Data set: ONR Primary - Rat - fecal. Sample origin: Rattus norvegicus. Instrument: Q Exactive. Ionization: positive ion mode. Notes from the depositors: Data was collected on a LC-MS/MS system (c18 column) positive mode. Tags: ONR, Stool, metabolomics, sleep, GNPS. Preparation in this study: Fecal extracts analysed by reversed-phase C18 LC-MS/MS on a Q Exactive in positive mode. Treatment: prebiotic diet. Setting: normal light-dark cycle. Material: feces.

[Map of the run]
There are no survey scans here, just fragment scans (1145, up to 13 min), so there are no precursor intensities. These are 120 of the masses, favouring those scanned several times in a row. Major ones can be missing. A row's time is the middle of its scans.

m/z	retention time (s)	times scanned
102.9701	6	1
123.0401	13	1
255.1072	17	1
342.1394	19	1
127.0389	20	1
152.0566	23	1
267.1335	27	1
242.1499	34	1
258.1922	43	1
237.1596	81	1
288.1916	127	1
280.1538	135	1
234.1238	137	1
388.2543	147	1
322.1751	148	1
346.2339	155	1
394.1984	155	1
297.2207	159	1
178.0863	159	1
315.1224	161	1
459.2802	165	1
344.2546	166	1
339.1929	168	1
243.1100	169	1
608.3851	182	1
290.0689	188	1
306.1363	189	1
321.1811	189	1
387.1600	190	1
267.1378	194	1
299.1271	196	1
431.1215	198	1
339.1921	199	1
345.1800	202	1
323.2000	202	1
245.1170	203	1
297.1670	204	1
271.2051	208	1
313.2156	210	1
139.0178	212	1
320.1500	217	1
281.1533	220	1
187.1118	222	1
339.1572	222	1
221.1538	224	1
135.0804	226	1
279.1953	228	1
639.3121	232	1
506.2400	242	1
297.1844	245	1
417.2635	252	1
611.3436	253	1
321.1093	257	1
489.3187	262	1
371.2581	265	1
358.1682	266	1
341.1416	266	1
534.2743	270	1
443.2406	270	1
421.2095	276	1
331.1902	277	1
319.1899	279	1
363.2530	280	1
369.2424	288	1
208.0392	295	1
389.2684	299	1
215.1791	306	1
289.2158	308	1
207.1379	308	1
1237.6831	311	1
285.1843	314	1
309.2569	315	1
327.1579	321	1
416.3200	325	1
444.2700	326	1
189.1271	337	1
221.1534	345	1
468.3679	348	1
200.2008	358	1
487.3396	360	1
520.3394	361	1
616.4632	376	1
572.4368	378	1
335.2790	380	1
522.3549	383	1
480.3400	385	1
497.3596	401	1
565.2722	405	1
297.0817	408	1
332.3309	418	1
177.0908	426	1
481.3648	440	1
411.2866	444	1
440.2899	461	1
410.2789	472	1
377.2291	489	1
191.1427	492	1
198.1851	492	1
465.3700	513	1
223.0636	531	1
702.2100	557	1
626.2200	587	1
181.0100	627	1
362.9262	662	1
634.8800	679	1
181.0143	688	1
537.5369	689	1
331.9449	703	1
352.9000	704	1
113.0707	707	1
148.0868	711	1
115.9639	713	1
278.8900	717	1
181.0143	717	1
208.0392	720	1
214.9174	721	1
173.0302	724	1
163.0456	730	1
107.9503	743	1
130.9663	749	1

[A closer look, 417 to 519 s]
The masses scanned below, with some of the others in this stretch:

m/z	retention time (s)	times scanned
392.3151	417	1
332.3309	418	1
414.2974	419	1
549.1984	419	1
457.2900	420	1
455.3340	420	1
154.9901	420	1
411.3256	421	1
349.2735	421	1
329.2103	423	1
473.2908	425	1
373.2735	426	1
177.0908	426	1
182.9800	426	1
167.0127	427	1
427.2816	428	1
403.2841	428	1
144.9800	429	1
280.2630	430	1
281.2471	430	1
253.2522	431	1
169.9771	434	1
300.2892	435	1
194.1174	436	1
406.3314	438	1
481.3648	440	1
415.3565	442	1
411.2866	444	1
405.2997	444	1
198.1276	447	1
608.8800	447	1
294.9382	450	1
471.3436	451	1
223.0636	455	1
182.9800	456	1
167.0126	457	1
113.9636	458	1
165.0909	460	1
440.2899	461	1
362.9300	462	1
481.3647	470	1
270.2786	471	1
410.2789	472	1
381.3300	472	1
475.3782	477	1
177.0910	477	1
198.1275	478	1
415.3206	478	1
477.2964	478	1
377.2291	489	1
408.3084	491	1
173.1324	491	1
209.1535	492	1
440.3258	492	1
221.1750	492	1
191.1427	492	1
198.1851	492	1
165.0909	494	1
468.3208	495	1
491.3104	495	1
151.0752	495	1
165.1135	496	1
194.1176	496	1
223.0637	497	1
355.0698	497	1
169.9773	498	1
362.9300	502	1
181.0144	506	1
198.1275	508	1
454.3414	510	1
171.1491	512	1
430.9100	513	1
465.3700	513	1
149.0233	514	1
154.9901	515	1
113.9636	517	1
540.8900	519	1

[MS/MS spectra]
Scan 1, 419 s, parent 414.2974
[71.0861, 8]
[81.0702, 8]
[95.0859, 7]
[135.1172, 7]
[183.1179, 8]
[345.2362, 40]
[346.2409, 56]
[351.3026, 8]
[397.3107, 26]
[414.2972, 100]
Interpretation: Ion formula C24H41NNaO3+; adduct and structure open. Another ion of the same compound would help confirm this.

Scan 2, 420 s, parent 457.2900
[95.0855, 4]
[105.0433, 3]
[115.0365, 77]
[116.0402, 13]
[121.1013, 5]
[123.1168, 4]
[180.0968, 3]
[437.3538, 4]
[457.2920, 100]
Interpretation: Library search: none. Formula: undetermined. Small ions: 123.1168 C9H15+, 121.1013 C9H13+, 95.0855 C7H11+.

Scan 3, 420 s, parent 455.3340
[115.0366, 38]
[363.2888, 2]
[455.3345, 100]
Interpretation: Ion C24H48NaO6+, likely [M+Na]+ of C24H48O6; structure open. (p = 1.00).
Peak assignments: 115.0366 = C3H8NaO3+ | 455.3345 = C24H48NaO6+ (precursor)

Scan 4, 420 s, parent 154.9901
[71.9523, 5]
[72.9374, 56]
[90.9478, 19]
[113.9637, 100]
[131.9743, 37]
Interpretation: Likely inorganic or metal-containing ion. (p = 0.80)

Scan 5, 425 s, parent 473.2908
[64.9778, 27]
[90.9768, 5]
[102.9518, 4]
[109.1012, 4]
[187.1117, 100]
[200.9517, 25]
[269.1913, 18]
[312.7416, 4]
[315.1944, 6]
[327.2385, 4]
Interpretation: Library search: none. Formula candidates: C28H41O6+ 0.13.

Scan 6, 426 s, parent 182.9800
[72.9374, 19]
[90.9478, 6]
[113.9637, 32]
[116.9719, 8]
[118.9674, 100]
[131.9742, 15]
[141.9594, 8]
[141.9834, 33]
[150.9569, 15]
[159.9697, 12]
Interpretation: Likely inorganic or metal-containing ion. (p = 0.80)

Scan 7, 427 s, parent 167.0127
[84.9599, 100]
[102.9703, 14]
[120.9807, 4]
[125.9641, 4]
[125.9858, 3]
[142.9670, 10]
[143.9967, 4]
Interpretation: Likely inorganic or metal-containing ion. (p = 0.80)

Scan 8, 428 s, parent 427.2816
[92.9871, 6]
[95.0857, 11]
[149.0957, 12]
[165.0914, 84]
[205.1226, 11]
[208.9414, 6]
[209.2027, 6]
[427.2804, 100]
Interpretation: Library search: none. Formula candidates: C20H44O7P+ 0.38; C25H40NaO4+ 0.08. Small ions: 95.0857 C7H11+.

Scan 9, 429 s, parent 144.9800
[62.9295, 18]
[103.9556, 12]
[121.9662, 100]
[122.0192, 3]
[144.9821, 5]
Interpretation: Likely inorganic or metal-containing ion. A better scan would help confirm this. (p = 0.78)

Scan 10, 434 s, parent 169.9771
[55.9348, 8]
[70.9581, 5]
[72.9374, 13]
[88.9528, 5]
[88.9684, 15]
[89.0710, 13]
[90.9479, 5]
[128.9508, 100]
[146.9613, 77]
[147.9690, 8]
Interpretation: Likely inorganic or metal-containing ion. (p = 0.80)

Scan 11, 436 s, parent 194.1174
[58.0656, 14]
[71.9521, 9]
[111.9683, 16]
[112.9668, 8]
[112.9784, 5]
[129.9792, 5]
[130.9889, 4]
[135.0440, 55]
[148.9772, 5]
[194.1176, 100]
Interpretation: Ion C11H16NO2+, likely [M]+ of C11H16NO2; structure open. (p = 0.74).
Peak assignments: 58.0656 = C3H8N+ | 135.0440 = C8H7O2+ loss of C3H9N | 194.1176 = C11H16NO2+ (precursor)
Candidates for C11H16NO2 [M]+, with the chance of each: (4-carboxyphenyl)methyl-trimethylazanium, C[N+](C)(C)Cc1ccc(C(=O)O)cc1, p=0.53 | other, p=0.47

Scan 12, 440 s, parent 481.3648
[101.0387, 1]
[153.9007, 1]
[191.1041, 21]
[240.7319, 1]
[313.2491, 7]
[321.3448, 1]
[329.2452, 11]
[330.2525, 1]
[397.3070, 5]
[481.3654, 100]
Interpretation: Best ion formula, uncertain: C30H50NaO3+. (p = 0.71).
Peak assignments: 101.0387 = C8H5+ | 191.1041 = C10H16NaO2+ | 313.2491 = C20H34NaO+ | 329.2452 = C20H34NaO2+ | 397.3070 = C25H42NaO2+ loss of C5H8O | 481.3654 = C30H50NaO3+ (precursor)

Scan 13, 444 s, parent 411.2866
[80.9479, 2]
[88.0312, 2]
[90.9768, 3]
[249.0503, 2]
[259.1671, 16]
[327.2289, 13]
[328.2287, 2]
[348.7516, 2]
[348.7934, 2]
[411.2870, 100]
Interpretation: Ion C25H40NaO3+, likely [M+Na]+ of C25H40O3; structure open. (p = 0.73). Class: Prenol lipids. A better scan would help confirm this.
Peak assignments: 88.0312 = C7H4+• | 259.1671 = C15H24NaO2+ | 327.2289 = C20H32NaO2+ loss of C5H8O | 411.2870 = C25H40NaO3+ (precursor)
Candidates for C25H40O3 [M+Na]+, with the chance of each: CCC1CC(CC)C2C3CC(CC3C(=O)OCOCC3(C)CC4CCC3C4)C12, p=0.09 | CCC1CC(CC)C2C3CC(CC3C(=O)OCOC3(CC)CC4CCC3C4)C12, p=0.08 | other, p=0.83

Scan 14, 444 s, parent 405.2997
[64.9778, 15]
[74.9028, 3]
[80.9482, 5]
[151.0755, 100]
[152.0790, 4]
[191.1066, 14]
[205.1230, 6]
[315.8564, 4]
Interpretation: Tentatively 11'-Carboxy-gamma-chromanol, Cc1c(O)cc2c(c1C)OC(C)(CCCC(C)CCCC(C)CCC(=O)O)CC2 or a related isomer (C25H40O4, [M+H]+). (p = 0.70). Class: Prenol lipids.
Peak assignments: 151.0755 = C9H11O2+ | 191.1066 = C12H15O2+ | 205.1230 = C13H17O2+

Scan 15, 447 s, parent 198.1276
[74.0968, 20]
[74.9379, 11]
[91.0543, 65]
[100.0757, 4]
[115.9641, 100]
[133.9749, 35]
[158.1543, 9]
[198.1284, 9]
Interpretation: Ion formula C14H16N+; adduct and structure open. Some main peaks are unassigned, so the spectrum may be mixed.

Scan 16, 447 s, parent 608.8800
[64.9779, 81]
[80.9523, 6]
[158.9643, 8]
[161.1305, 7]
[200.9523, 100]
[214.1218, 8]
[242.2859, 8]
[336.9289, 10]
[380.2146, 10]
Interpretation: Likely inorganic or metal-containing ion. (p = 0.80)

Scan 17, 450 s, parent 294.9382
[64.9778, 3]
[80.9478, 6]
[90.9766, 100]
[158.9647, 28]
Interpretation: Likely salt cluster ion. (p = 0.80)

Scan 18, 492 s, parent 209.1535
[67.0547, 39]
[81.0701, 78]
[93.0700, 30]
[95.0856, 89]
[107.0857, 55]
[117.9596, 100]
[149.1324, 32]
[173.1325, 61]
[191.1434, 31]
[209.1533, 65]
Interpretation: Ion formula C13H21O2+; adduct and structure open. (p = 1.00).
Peak assignments: 67.0547 = C5H7+ | 81.0701 = C6H9+ | 93.0700 = C7H9+ | 95.0856 = C7H11+ | 107.0857 = C8H11+ | 149.1324 = C11H17+ loss of C2H4O2 | 173.1325 = C13H17+ loss of 2 H2O | 191.1434 = C13H19O+ loss of H2O | 209.1533 = C13H21O2+ (precursor)

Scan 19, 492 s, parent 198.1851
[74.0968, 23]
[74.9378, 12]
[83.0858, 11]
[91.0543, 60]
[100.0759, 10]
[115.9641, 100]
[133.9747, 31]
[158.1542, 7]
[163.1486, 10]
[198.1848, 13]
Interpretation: Ion formula C12H24NO+; adduct and structure open. Some main peaks are unassigned, so the spectrum may be mixed.

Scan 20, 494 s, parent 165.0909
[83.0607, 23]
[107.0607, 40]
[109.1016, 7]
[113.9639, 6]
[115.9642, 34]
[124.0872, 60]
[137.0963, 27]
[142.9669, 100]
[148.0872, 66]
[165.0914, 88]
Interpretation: Ion C10H13O2+, likely [M+H]+ of C10H12O2; structure open.

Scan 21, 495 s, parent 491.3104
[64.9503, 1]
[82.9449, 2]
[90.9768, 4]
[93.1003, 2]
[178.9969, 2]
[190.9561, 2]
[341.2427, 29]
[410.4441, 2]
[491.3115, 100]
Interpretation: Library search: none. Formula candidates: C27H43N2O6+ 0.10.

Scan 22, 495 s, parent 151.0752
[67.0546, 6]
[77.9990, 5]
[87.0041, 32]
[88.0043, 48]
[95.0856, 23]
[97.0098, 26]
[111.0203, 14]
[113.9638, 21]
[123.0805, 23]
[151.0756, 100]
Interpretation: Best ion formula, uncertain: C9H11O2+. The call may need more than this one scan.

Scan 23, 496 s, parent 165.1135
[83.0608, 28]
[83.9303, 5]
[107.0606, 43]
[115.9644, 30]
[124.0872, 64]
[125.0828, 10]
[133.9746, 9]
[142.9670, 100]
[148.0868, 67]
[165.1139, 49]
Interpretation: Best ion formula, uncertain: C8H13N4+. (p = 0.80).
Peak assignments: 83.0608 = C4H7N2+ loss of C4H6N2 | 107.0606 = C6H7N2+ loss of C2H6N2 | 124.0872 = C6H10N3+ loss of C2H3N | 125.0828 = C5H9N4+ loss of C3H4 | 148.0868 = C8H10N3+ loss of NH3 | 165.1139 = C8H13N4+ (precursor)

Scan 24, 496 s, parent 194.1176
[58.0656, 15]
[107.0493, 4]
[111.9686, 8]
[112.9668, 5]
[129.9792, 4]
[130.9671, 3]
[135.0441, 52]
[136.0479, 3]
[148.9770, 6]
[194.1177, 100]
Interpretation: Ion C11H16NO2+, likely [M]+ of C11H16NO2; structure open. (p = 0.74).
Peak assignments: 58.0656 = C3H8N+ | 107.0493 = C7H7O+ loss of C4H9NO | 135.0441 = C8H7O2+ loss of C3H9N | 194.1177 = C11H16NO2+ (precursor)
Candidates for C11H16NO2 [M]+, with the chance of each: (4-carboxyphenyl)methyl-trimethylazanium, C[N+](C)(C)Cc1ccc(C(=O)O)cc1, p=0.53 | other, p=0.47

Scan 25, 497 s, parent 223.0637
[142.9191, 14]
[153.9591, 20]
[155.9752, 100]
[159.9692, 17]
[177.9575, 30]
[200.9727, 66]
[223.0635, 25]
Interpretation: Likely inorganic or metal-containing ion. (p = 0.80)

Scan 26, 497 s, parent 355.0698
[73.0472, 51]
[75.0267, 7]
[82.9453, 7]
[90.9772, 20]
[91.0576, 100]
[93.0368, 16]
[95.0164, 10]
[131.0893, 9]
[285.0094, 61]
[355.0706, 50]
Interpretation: Likely siloxane background ion. (p = 0.95)

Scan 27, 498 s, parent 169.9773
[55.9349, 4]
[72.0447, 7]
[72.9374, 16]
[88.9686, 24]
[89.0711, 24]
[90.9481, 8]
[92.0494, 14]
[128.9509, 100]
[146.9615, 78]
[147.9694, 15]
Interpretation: Likely inorganic or metal-containing ion. (p = 0.80)

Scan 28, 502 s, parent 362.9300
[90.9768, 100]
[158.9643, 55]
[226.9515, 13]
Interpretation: Likely salt cluster ion. (p = 0.97)

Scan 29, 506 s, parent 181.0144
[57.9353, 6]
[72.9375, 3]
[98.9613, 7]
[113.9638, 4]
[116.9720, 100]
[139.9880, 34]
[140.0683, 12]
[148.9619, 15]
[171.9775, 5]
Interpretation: Likely inorganic or metal-containing ion. (p = 0.80)

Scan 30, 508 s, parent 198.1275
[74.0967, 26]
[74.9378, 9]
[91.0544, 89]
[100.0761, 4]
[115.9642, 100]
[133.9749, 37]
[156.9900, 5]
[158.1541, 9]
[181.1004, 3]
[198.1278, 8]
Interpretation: Ion formula C14H16N+; adduct and structure open. Some main peaks are unassigned, so the spectrum may be mixed.

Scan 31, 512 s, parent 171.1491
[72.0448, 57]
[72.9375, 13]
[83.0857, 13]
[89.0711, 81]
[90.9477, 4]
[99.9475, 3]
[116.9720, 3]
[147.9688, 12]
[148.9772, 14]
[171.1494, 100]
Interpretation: [M+H]+ of C9H18N2O; best candidate, uncertain: 3-Cyclohexyl-1,1-dimethylurea, CN(C)C(=O)NC1CCCCC1. (p = 0.59).
Peak assignments: 72.0448 = C3H6NO+ loss of C6H13N | 83.0857 = C6H11+ loss of C3H8N2O | 89.0711 = C3H9N2O+ loss of C6H10 | 171.1494 = C9H19N2O+ (precursor)
Candidates for C9H18N2O [M+H]+, with the chance of each: 3-Cyclohexyl-1,1-dimethylurea, CN(C)C(=O)NC1CCCCC1, p=0.59 | other, p=0.41

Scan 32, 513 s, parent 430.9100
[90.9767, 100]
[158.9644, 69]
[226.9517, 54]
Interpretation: Likely salt cluster ion. (p = 0.80)

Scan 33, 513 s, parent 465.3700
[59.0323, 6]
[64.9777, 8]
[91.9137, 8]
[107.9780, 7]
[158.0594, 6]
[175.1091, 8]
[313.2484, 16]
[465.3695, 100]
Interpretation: Ion formula C30H50NaO2+; adduct and structure open. A better scan would help confirm this.

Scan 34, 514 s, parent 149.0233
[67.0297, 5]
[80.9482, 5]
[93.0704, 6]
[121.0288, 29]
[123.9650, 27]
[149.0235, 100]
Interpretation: Ion formula C8H5O3+; adduct and structure open.

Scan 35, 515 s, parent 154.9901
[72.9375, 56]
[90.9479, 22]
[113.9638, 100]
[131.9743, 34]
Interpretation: Likely inorganic or metal-containing ion. (p = 0.80)

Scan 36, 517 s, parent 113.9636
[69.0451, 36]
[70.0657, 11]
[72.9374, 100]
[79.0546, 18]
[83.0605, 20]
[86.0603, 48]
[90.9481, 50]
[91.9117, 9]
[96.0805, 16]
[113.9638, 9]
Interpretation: Reads as iron adduct ion (FeC2H4NO+). A better scan would help confirm this. (p = 0.93)

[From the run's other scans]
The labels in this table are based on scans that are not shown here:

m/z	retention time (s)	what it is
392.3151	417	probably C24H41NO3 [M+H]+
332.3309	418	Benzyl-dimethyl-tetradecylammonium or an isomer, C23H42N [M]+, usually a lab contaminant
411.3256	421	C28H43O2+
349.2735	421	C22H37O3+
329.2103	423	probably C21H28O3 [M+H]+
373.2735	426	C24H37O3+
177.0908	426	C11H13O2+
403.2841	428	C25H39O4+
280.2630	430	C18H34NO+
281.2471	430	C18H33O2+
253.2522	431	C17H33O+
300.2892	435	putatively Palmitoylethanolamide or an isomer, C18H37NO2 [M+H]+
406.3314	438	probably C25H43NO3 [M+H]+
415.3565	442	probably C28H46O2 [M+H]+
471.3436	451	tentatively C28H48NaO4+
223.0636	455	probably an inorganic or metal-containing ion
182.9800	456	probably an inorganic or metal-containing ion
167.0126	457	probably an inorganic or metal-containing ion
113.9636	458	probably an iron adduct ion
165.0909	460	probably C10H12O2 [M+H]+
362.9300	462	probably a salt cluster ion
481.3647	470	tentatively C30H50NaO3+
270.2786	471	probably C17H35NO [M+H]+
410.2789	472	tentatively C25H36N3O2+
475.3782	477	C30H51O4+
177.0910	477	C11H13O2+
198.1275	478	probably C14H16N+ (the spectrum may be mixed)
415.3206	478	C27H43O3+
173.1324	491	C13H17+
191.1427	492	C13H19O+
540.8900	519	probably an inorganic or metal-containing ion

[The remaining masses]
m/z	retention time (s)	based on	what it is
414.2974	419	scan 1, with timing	probably [M+Na]+ of the molecule that gives 392.3151 (C24H41NO3)
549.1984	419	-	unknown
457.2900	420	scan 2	unknown
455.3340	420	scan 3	probably C24H48O6 [M+Na]+
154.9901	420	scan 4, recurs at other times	probably an inorganic or metal-containing ion (perhaps background, or a peak's tail)
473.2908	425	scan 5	unknown
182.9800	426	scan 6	probably an inorganic or metal-containing ion
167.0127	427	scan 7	probably an inorganic or metal-containing ion
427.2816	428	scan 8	unknown
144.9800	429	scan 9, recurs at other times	probably an inorganic or metal-containing ion (perhaps background, or a peak's tail)
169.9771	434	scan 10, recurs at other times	probably an inorganic or metal-containing ion (perhaps background, or a peak's tail)
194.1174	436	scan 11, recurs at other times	probably C11H16NO2 [M]+ (perhaps background, or a peak's tail)
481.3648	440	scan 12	tentatively C30H50NaO3+
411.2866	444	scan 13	probably C25H40O3 [M+Na]+
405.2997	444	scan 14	tentatively 11'-Carboxy-gamma-chromanol or an isomer, C25H40O4 [M+H]+
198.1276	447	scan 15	probably C14H16N+ (the spectrum may be mixed)
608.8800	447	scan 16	probably an inorganic or metal-containing ion
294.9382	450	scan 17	probably a salt cluster ion
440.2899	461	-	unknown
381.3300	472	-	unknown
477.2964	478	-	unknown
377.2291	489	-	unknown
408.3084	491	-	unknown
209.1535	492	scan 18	C13H21O2+
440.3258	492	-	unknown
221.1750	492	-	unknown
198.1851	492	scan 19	probably C12H24NO+ (the spectrum may be mixed)
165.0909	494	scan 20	probably C10H12O2 [M+H]+
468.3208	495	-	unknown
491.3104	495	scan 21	unknown
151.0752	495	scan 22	tentatively C9H11O2+
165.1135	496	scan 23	tentatively C8H13N4+
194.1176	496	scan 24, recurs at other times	probably C11H16NO2 [M]+ (perhaps background, or a peak's tail)
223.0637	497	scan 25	probably an inorganic or metal-containing ion
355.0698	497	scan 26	probably a siloxane background ion
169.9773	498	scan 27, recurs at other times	probably an inorganic or metal-containing ion (perhaps background, or a peak's tail)
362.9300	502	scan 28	probably a salt cluster ion
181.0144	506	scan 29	probably an inorganic or metal-containing ion
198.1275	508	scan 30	probably C14H16N+ (the spectrum may be mixed)
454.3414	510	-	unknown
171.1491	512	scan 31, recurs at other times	tentatively 3-Cyclohexyl-1,1-dimethylurea, C9H18N2O [M+H]+ (perhaps background, or a peak's tail)
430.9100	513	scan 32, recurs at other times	probably a salt cluster ion (perhaps background, or a peak's tail)
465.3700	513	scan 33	probably C30H50NaO2+
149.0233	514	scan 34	probably C8H5O3+
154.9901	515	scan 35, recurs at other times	probably an inorganic or metal-containing ion (perhaps background, or a peak's tail)
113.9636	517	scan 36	probably an iron adduct ion

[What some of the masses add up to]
- At 417 s, 2 masses probably come from one molecule, C24H41NO3: 392.3151 [M+H]+ and 414.2974 [M+Na]+.